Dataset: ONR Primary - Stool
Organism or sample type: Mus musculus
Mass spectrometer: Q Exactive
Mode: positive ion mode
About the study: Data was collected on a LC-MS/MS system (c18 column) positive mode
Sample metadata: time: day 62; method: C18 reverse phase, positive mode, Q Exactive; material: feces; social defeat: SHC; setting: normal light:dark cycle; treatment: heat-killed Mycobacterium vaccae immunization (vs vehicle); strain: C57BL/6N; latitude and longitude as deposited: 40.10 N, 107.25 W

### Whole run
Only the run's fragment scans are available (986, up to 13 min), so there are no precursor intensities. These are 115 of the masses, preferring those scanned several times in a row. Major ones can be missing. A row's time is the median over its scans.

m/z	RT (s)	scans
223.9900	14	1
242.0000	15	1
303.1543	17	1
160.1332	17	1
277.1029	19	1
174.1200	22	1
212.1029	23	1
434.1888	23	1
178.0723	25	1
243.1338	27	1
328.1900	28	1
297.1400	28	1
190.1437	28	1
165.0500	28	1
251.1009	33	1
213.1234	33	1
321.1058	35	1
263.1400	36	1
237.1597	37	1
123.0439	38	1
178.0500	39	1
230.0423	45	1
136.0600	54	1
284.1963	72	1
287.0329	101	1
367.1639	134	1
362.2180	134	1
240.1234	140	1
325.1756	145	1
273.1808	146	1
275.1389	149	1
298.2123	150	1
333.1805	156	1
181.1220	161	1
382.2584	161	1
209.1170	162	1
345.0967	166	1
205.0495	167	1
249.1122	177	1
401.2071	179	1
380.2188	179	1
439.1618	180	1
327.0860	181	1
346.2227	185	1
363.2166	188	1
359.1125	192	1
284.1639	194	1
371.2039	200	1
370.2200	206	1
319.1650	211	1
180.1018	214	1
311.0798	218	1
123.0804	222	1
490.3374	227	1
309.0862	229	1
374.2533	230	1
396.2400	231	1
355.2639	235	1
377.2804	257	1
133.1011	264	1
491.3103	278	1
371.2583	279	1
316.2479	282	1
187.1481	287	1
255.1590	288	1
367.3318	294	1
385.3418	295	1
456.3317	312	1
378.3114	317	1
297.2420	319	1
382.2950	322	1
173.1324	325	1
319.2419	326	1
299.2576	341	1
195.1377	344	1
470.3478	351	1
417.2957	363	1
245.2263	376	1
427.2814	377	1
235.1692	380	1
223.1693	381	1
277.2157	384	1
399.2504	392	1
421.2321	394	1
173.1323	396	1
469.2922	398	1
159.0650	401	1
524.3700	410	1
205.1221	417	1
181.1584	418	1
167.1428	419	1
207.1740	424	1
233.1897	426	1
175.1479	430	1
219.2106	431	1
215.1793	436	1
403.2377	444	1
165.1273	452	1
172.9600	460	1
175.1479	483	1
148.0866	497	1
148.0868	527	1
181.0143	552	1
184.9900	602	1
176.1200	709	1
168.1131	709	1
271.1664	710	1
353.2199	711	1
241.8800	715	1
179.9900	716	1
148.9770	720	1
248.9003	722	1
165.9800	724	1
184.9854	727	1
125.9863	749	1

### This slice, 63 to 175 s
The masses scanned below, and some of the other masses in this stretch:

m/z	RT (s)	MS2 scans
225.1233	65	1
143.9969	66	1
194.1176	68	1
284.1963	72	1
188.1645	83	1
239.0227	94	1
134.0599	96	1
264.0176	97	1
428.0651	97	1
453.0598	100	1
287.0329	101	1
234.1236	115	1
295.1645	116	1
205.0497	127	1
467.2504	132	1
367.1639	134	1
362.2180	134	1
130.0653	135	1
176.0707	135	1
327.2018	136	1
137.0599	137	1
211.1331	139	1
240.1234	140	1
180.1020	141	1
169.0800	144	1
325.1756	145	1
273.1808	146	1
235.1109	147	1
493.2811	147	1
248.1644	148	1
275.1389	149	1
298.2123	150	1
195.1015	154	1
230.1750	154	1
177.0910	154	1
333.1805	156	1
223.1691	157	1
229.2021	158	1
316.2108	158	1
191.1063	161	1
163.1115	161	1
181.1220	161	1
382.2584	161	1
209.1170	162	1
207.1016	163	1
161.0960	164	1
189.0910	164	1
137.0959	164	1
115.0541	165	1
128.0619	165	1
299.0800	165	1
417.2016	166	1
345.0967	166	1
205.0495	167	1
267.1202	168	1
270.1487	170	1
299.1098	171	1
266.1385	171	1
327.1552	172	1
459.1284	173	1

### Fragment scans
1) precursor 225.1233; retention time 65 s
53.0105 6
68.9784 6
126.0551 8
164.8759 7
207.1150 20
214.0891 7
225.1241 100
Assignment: Tentative composition C11H17N2O3+. A better scan would help confirm this.

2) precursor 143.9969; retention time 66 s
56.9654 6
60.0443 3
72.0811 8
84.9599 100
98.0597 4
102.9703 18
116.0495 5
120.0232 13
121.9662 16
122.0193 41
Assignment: Reads as inorganic or metal-containing ion. A better scan would help confirm this. Confidence 0.78.

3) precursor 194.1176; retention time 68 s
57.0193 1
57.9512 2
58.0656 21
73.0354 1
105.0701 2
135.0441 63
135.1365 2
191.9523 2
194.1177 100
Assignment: [M]+ of C11H16NO2; best candidate, uncertain: (4-carboxyphenyl)methyl-trimethylazanium, C[N+](C)(C)Cc1ccc(C(=O)O)cc1. Confidence 0.57.
Peak assignments: 194.1177 = C11H16NO2+ precursor; 135.0441 = C8H7O2+ loss of C3H9N; 58.0656 = C3H8N+
Possible structures for C11H16NO2 [M]+ (probability): 57% (4-carboxyphenyl)methyl-trimethylazanium, C[N+](C)(C)Cc1ccc(C(=O)O)cc1; 6% (3-carboxyphenyl)methyl-trimethylazanium, C[N+](C)(C)Cc1cccc(C(=O)O)c1; 37% other

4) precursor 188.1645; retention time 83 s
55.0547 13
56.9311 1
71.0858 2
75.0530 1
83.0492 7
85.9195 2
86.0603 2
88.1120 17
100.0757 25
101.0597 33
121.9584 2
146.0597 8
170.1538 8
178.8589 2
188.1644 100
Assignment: C10H22NO2+; most likely C10H21NO2 as [M+H]+. No structure assigned. Confidence 0.97.
Peak assignments: 188.1644 = C10H22NO2+ precursor; 170.1538 = C10H20NO+ loss of H2O; 101.0597 = C5H9O2+ loss of C5H13N; 100.0757 = C5H10NO+ loss of C5H12O; 88.1120 = C5H14N+; 86.0603 = C4H8NO+; 83.0492 = C5H7O+; 71.0858 = C5H11+; 55.0547 = C4H7+

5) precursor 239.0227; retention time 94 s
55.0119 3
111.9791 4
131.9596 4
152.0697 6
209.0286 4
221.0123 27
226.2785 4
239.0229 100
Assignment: Neutral losses: H2O to 221.0123. Candidate ion formulas, none certain: C7H13O5P2+ 0.15. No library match.

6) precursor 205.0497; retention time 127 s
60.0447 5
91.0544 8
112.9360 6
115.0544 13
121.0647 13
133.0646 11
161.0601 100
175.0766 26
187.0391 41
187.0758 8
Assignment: C11H9O4+; most likely C11H8O4 as [M+H]+. No structure assigned. Confidence 0.93.
Peak assignments: 187.0391 = C11H7O3+ loss of H2O; 161.0601 = C10H9O2+ loss of CO2; 133.0646 = C9H9O+ loss of C2O3; 121.0647 = C8H9O+ loss of C3O3; 115.0544 = C9H7+ loss of C2H2O4; 91.0544 = C7H7+

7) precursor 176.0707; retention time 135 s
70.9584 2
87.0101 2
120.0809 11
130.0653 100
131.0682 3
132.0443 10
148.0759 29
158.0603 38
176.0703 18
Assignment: C10H10NO2+; most likely C10H9NO2 as [M+H]+. No structure assigned. Confidence 0.94.
Peak assignments: 176.0703 = C10H10NO2+ precursor; 158.0603 = C10H8NO+ loss of H2O; 148.0759 = C9H10NO+ loss of CO; 132.0443 = C8H6NO+ loss of C2H4O; 130.0653 = C9H8N+ loss of CH2O2; 120.0809 = C8H10N+ loss of C2O2

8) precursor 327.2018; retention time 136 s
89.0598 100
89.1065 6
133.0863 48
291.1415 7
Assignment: C14H30O8, seen as [M+H]+; assigned to heptaethylene glycol, OCCOCCOCCOCCOCCOCCOCCO. Confidence 0.96.
Peak assignments: 133.0863 = C6H13O3+; 89.0598 = C4H9O2+
Possible structures for C14H30O8 [M+H]+ (probability): 96% heptaethylene glycol, OCCOCCOCCOCCOCCOCCOCCO; 4% other

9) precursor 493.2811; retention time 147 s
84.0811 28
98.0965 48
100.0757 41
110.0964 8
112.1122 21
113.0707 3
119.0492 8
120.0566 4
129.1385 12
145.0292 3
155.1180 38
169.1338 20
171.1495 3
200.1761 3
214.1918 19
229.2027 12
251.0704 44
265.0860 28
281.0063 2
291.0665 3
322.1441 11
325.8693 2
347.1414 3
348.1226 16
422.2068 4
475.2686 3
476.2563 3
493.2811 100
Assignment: C28H37N4O4+; most likely C28H36N4O4 as [M+H]+. No structure assigned. Confidence 0.99.
Peak assignments: 493.2811 = C28H37N4O4+ precursor; 476.2563 = C28H34N3O4+ loss of NH3; 422.2068 = C24H28N3O4+ loss of C4H9N; 348.1226 = C21H18NO4+; 322.1441 = C20H20NO3+; 265.0860 = C17H13O3+; 251.0704 = C16H11O3+; 229.2027 = C11H25N4O+; 214.1918 = C11H24N3O+; 200.1761 = C10H22N3O+; 171.1495 = C9H19N2O+; 169.1338 = C9H17N2O+; 155.1180 = C8H15N2O+; 145.0292 = C9H5O2+; 129.1385 = C7H17N2+; 120.0566 = C6H6N3+; 119.0492 = C8H7O+; 113.0707 = C5H9N2O+; 112.1122 = C7H14N+; 110.0964 = C7H12N+; 100.0757 = C5H10NO+; 98.0965 = C6H12N+; 84.0811 = C5H10N+
Possible structures for C28H36N4O4 [M+H]+ (probability): 28% O=C1C2c3cc(ccc3OC2c2ccc(O)cc2)C2CC(O)=NCCCN1CCCCNCCCN2; 17% O=C1CC2NCCCNCCCCN(CCCN1)C(=O)C=Cc1ccc(O)c(c1)Oc1ccc2cc1; 5% O=C1CC2NCCCCNCCCN(CCCN1)C(=O)C1c3cc2ccc3OC1c1ccc(O)cc1; 4% O=C1CC2NCCCNCCCCN(CCCN1)C(=O)C1c3c(cccc32)OC1c1ccc(O)cc1; 46% other

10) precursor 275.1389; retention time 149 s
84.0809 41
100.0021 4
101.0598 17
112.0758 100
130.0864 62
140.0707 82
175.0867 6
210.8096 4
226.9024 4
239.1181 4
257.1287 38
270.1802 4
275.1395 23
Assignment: C15H19N2O3+; most likely C15H18N2O3 as [M+H]+. No structure assigned. Confidence 0.96.
Peak assignments: 275.1395 = C15H19N2O3+ precursor; 257.1287 = C15H17N2O2+ loss of H2O; 175.0867 = C10H11N2O+; 140.0707 = C7H10NO2+; 130.0864 = C6H12NO2+; 112.0758 = C6H10NO+; 101.0598 = C5H9O2+; 84.0809 = C5H10N+
Possible structures for C15H18N2O3 [M+H]+ (probability): 10% O=C(O)CCCCNCC(=O)c1c[nH]c2ccccc12 (in silico); 90% other

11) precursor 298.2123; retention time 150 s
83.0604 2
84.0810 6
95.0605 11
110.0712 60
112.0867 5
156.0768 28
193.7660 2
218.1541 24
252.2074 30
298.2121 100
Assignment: C15H28N3O3+; most likely C15H27N3O3 as [M+H]+. No structure assigned. Confidence 0.74. Class: Carboxylic acids and derivatives.
Peak assignments: 298.2121 = C15H28N3O3+ precursor; 252.2074 = C14H26N3O+ loss of CH2O2; 218.1541 = C14H20NO+; 156.0768 = C6H10N3O2+; 112.0867 = C5H10N3+; 110.0712 = C5H8N3+; 95.0605 = C5H7N2+; 84.0810 = C5H10N+; 83.0604 = C4H7N2+

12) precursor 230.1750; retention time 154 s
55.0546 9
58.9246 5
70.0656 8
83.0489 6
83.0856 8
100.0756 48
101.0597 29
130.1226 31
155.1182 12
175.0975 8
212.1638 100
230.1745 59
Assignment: Composition C12H24NO3+; not identified further. Confidence 1.00.
Peak assignments: 230.1745 = C12H24NO3+ precursor; 212.1638 = C12H22NO2+ loss of H2O; 130.1226 = C7H16NO+; 101.0597 = C5H9O2+; 100.0756 = C5H10NO+; 83.0856 = C6H11+; 83.0489 = C5H7O+; 70.0656 = C4H8N+; 55.0546 = C4H7+

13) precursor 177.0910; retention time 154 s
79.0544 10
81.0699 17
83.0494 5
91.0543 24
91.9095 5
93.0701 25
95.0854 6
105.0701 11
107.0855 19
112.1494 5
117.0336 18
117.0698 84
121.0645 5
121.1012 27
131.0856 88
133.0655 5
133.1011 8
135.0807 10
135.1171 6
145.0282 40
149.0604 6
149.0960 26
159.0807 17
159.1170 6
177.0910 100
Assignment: Composition C11H13O2+; not identified further. Confidence 1.00.
Peak assignments: 177.0910 = C11H13O2+ precursor; 159.0807 = C11H11O+ loss of H2O; 149.0960 = C10H13O+ loss of CO; 149.0604 = C9H9O2+ loss of C2H4; 135.0807 = C9H11O+ loss of C2H2O; 133.1011 = C10H13+ loss of CO2; 133.0655 = C9H9O+ loss of C2H4O; 131.0856 = C10H11+ loss of CH2O2; 121.1012 = C9H13+ loss of C2O2; 121.0645 = C8H9O+ loss of C3H4O; 117.0698 = C9H9+ loss of C2H4O2; 117.0336 = C8H5O+ loss of C3H8O; 107.0855 = C8H11+ loss of C3H2O2; 105.0701 = C8H9+ loss of C3H4O2; 95.0854 = C7H11+ loss of C4H2O2; 93.0701 = C7H9+ loss of C4H4O2; 91.0543 = C7H7+ loss of C4H6O2; 83.0494 = C5H7O+ loss of C6H6O; 81.0699 = C6H9+ loss of C5H4O2; 79.0544 = C6H7+ loss of C5H6O2

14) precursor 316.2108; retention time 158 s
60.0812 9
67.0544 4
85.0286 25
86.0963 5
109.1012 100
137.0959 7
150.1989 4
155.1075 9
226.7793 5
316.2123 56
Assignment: Composition C16H30NO5+; not identified further. Confidence 1.00. Class: Fatty Acyls.
Peak assignments: 316.2123 = C16H30NO5+ precursor; 155.1075 = C9H15O2+; 137.0959 = C9H13O+; 109.1012 = C8H13+; 86.0963 = C5H12N+; 85.0286 = C4H5O2+; 67.0544 = C5H7+; 60.0812 = C3H10N+

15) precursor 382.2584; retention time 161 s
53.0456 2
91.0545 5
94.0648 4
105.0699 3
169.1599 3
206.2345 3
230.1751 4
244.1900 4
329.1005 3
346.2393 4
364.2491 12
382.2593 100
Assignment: C21H36NO5+; most likely C21H35NO5 as [M+H]+. No structure assigned. Confidence 0.89.
Peak assignments: 382.2593 = C21H36NO5+ precursor; 364.2491 = C21H34NO4+ loss of H2O; 244.1900 = C13H26NO3+; 230.1751 = C12H24NO3+; 105.0699 = C8H9+; 94.0648 = C6H8N+; 91.0545 = C7H7+

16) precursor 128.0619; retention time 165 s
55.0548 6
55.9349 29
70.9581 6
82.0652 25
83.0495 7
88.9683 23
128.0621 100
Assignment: Reads as inorganic or metal-containing ion. A better scan would help confirm this. Confidence 0.78.

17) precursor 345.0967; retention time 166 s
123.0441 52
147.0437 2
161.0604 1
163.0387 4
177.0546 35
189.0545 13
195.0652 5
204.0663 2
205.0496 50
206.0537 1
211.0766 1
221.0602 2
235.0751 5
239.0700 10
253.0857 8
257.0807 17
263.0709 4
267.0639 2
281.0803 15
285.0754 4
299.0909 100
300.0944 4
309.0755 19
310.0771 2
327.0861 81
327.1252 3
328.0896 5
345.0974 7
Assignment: Composition C18H17O7+; not identified further. A better scan would help confirm this. Confidence 0.91.
Peak assignments: 345.0974 = C18H17O7+ precursor; 327.0861 = C18H15O6+ loss of H2O; 309.0755 = C18H13O5+ loss of 2 H2O; 299.0909 = C17H15O5+ loss of CH2O2; 281.0803 = C17H13O4+ loss of CH2O2 + H2O; 263.0709 = C17H11O3+; 257.0807 = C15H13O4+ loss of C3H4O3; 253.0857 = C16H13O3+ loss of C2H4O4; 239.0700 = C15H11O3+; 235.0751 = C16H11O2+; 205.0496 = C11H9O4+; 195.0652 = C10H11O4+; 189.0545 = C11H9O3+; 177.0546 = C10H9O3+; 123.0441 = C7H7O2+

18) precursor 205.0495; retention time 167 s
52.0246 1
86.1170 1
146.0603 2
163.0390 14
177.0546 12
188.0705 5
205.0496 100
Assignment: Composition C11H9O4+; not identified further. Confidence 0.94.
Peak assignments: 205.0496 = C11H9O4+ precursor; 177.0546 = C10H9O3+ loss of CO; 163.0390 = C9H7O3+ loss of C2H2O

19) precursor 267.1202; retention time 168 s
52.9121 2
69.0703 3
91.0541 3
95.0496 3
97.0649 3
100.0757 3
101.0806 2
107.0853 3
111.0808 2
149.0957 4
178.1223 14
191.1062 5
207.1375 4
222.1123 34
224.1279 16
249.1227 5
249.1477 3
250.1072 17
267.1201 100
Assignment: Low-mass fragments fit 111.0808 C7H11O+, 107.0853 C8H11+, 100.0757 C5H10NO+, 97.0649 C6H9O+, 95.0496 C6H7O+, 91.0541 C7H7+, 69.0703 C5H9+. No formula scored well. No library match.

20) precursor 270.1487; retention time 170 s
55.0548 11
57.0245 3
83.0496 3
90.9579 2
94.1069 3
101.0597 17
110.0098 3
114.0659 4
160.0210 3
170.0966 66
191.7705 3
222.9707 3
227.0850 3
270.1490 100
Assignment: C17H20NO2+; most likely C17H20NO2 as [M]+. No structure assigned. Confidence 0.78.
Peak assignments: 270.1490 = C17H20NO2+ precursor; 170.0966 = C12H12N+; 101.0597 = C5H9O2+; 83.0496 = C5H7O+; 55.0548 = C4H7+
Possible structures for C17H20NO2 [M]+ (probability): 9% O=C(O)CCCC[n+]1ccc(Cc2ccccc2)cc1 (in silico); 8% O=C(O)CCCC[n+]1cccc(Cc2ccccc2)c1 (in silico); 83% other

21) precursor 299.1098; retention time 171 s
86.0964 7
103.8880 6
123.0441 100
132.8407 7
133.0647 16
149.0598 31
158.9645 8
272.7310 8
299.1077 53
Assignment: Low-mass fragments fit 123.0441 C7H7O2+, 86.0964 C5H12N+. Candidate ion formulas, none certain: C18H19O2S+ 0.33; C12H20NaO7+ 0.20. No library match.

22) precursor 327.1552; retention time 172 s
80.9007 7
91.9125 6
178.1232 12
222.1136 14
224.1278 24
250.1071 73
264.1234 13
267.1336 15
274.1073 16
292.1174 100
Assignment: Tentative composition C15H23N2O6+. Confidence 0.52.
Peak assignments: 292.1174 = C15H18NO5+ loss of H2O + NH3; 274.1073 = C15H16NO4+ loss of 2 H2O + NH3; 267.1336 = C13H19N2O4+ loss of C2H4O2; 264.1234 = C14H18NO4+ loss of CH5NO2; 250.1071 = C13H16NO4+ loss of C2H7NO2; 224.1278 = C12H18NO3+; 178.1232 = C11H16NO+

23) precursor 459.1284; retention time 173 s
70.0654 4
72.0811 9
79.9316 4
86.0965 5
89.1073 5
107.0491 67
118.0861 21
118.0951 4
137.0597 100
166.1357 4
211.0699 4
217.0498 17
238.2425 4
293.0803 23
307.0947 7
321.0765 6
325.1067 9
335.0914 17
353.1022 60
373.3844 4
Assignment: Low-mass fragments fit 118.0861 C5H12NO2+, 107.0491 C7H7O+, 72.0811 C4H10N+. No formula scored well. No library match.

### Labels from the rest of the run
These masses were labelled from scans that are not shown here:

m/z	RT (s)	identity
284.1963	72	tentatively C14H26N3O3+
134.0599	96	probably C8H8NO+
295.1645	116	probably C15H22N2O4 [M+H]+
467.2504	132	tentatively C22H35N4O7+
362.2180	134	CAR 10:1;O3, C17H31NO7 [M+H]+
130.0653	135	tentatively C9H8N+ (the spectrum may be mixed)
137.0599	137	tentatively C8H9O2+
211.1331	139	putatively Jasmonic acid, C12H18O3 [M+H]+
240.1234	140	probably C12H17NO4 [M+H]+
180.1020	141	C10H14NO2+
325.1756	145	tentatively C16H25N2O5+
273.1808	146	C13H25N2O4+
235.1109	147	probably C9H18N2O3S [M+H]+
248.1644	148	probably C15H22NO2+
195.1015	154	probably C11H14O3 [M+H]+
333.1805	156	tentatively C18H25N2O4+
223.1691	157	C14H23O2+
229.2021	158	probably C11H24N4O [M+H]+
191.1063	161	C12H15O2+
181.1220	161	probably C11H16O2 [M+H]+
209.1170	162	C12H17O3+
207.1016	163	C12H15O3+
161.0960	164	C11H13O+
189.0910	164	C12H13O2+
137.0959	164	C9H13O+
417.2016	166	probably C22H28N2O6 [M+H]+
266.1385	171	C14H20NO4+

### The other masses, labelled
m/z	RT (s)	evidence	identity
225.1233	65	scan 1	tentatively C11H17N2O3+
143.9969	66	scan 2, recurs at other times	probably an inorganic or metal-containing ion (perhaps background, or a peak's tail)
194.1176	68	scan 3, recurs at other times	tentatively (4-carboxyphenyl)methyl-trimethylazanium, C11H16NO2 [M]+, usually a lab contaminant (perhaps background, or a peak's tail)
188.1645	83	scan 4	probably C10H21NO2 [M+H]+
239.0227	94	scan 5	unassigned
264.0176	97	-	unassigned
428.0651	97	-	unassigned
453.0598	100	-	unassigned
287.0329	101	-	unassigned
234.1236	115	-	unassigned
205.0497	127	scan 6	probably C11H8O4 [M+H]+
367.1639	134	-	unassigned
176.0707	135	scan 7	probably C10H9NO2 [M+H]+
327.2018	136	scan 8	heptaethylene glycol, C14H30O8 [M+H]+, usually a lab contaminant
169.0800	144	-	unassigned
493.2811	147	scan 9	probably C28H36N4O4 [M+H]+
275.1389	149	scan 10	probably C15H18N2O3 [M+H]+
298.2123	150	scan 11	probably C15H27N3O3 [M+H]+
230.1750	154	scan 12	C12H24NO3+
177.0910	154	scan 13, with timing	probably [M+H-H2O]+ of the molecule that gives 195.1015 (C11H14O3)
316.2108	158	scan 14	C16H30NO5+
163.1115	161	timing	probably [M+H-H2O]+ of the molecule that gives 181.1220 (C11H16O2)
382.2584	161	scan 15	probably C21H35NO5 [M+H]+
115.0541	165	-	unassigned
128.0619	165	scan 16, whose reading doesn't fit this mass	unassigned
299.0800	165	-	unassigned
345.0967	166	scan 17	probably C18H17O7+
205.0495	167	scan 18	C11H9O4+
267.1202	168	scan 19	unassigned
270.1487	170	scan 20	probably C17H20NO2 [M]+
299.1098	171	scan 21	unassigned
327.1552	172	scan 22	tentatively C15H23N2O6+
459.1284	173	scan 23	unassigned

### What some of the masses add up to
- At 154 s, 2 masses probably come from one molecule, C11H14O3: 195.1015 [M+H]+ and 177.0910 [M+H-H2O]+.
- At 161 s, 2 masses probably come from one molecule, C11H16O2: 181.1220 [M+H]+ and 163.1115 [M+H-H2O]+.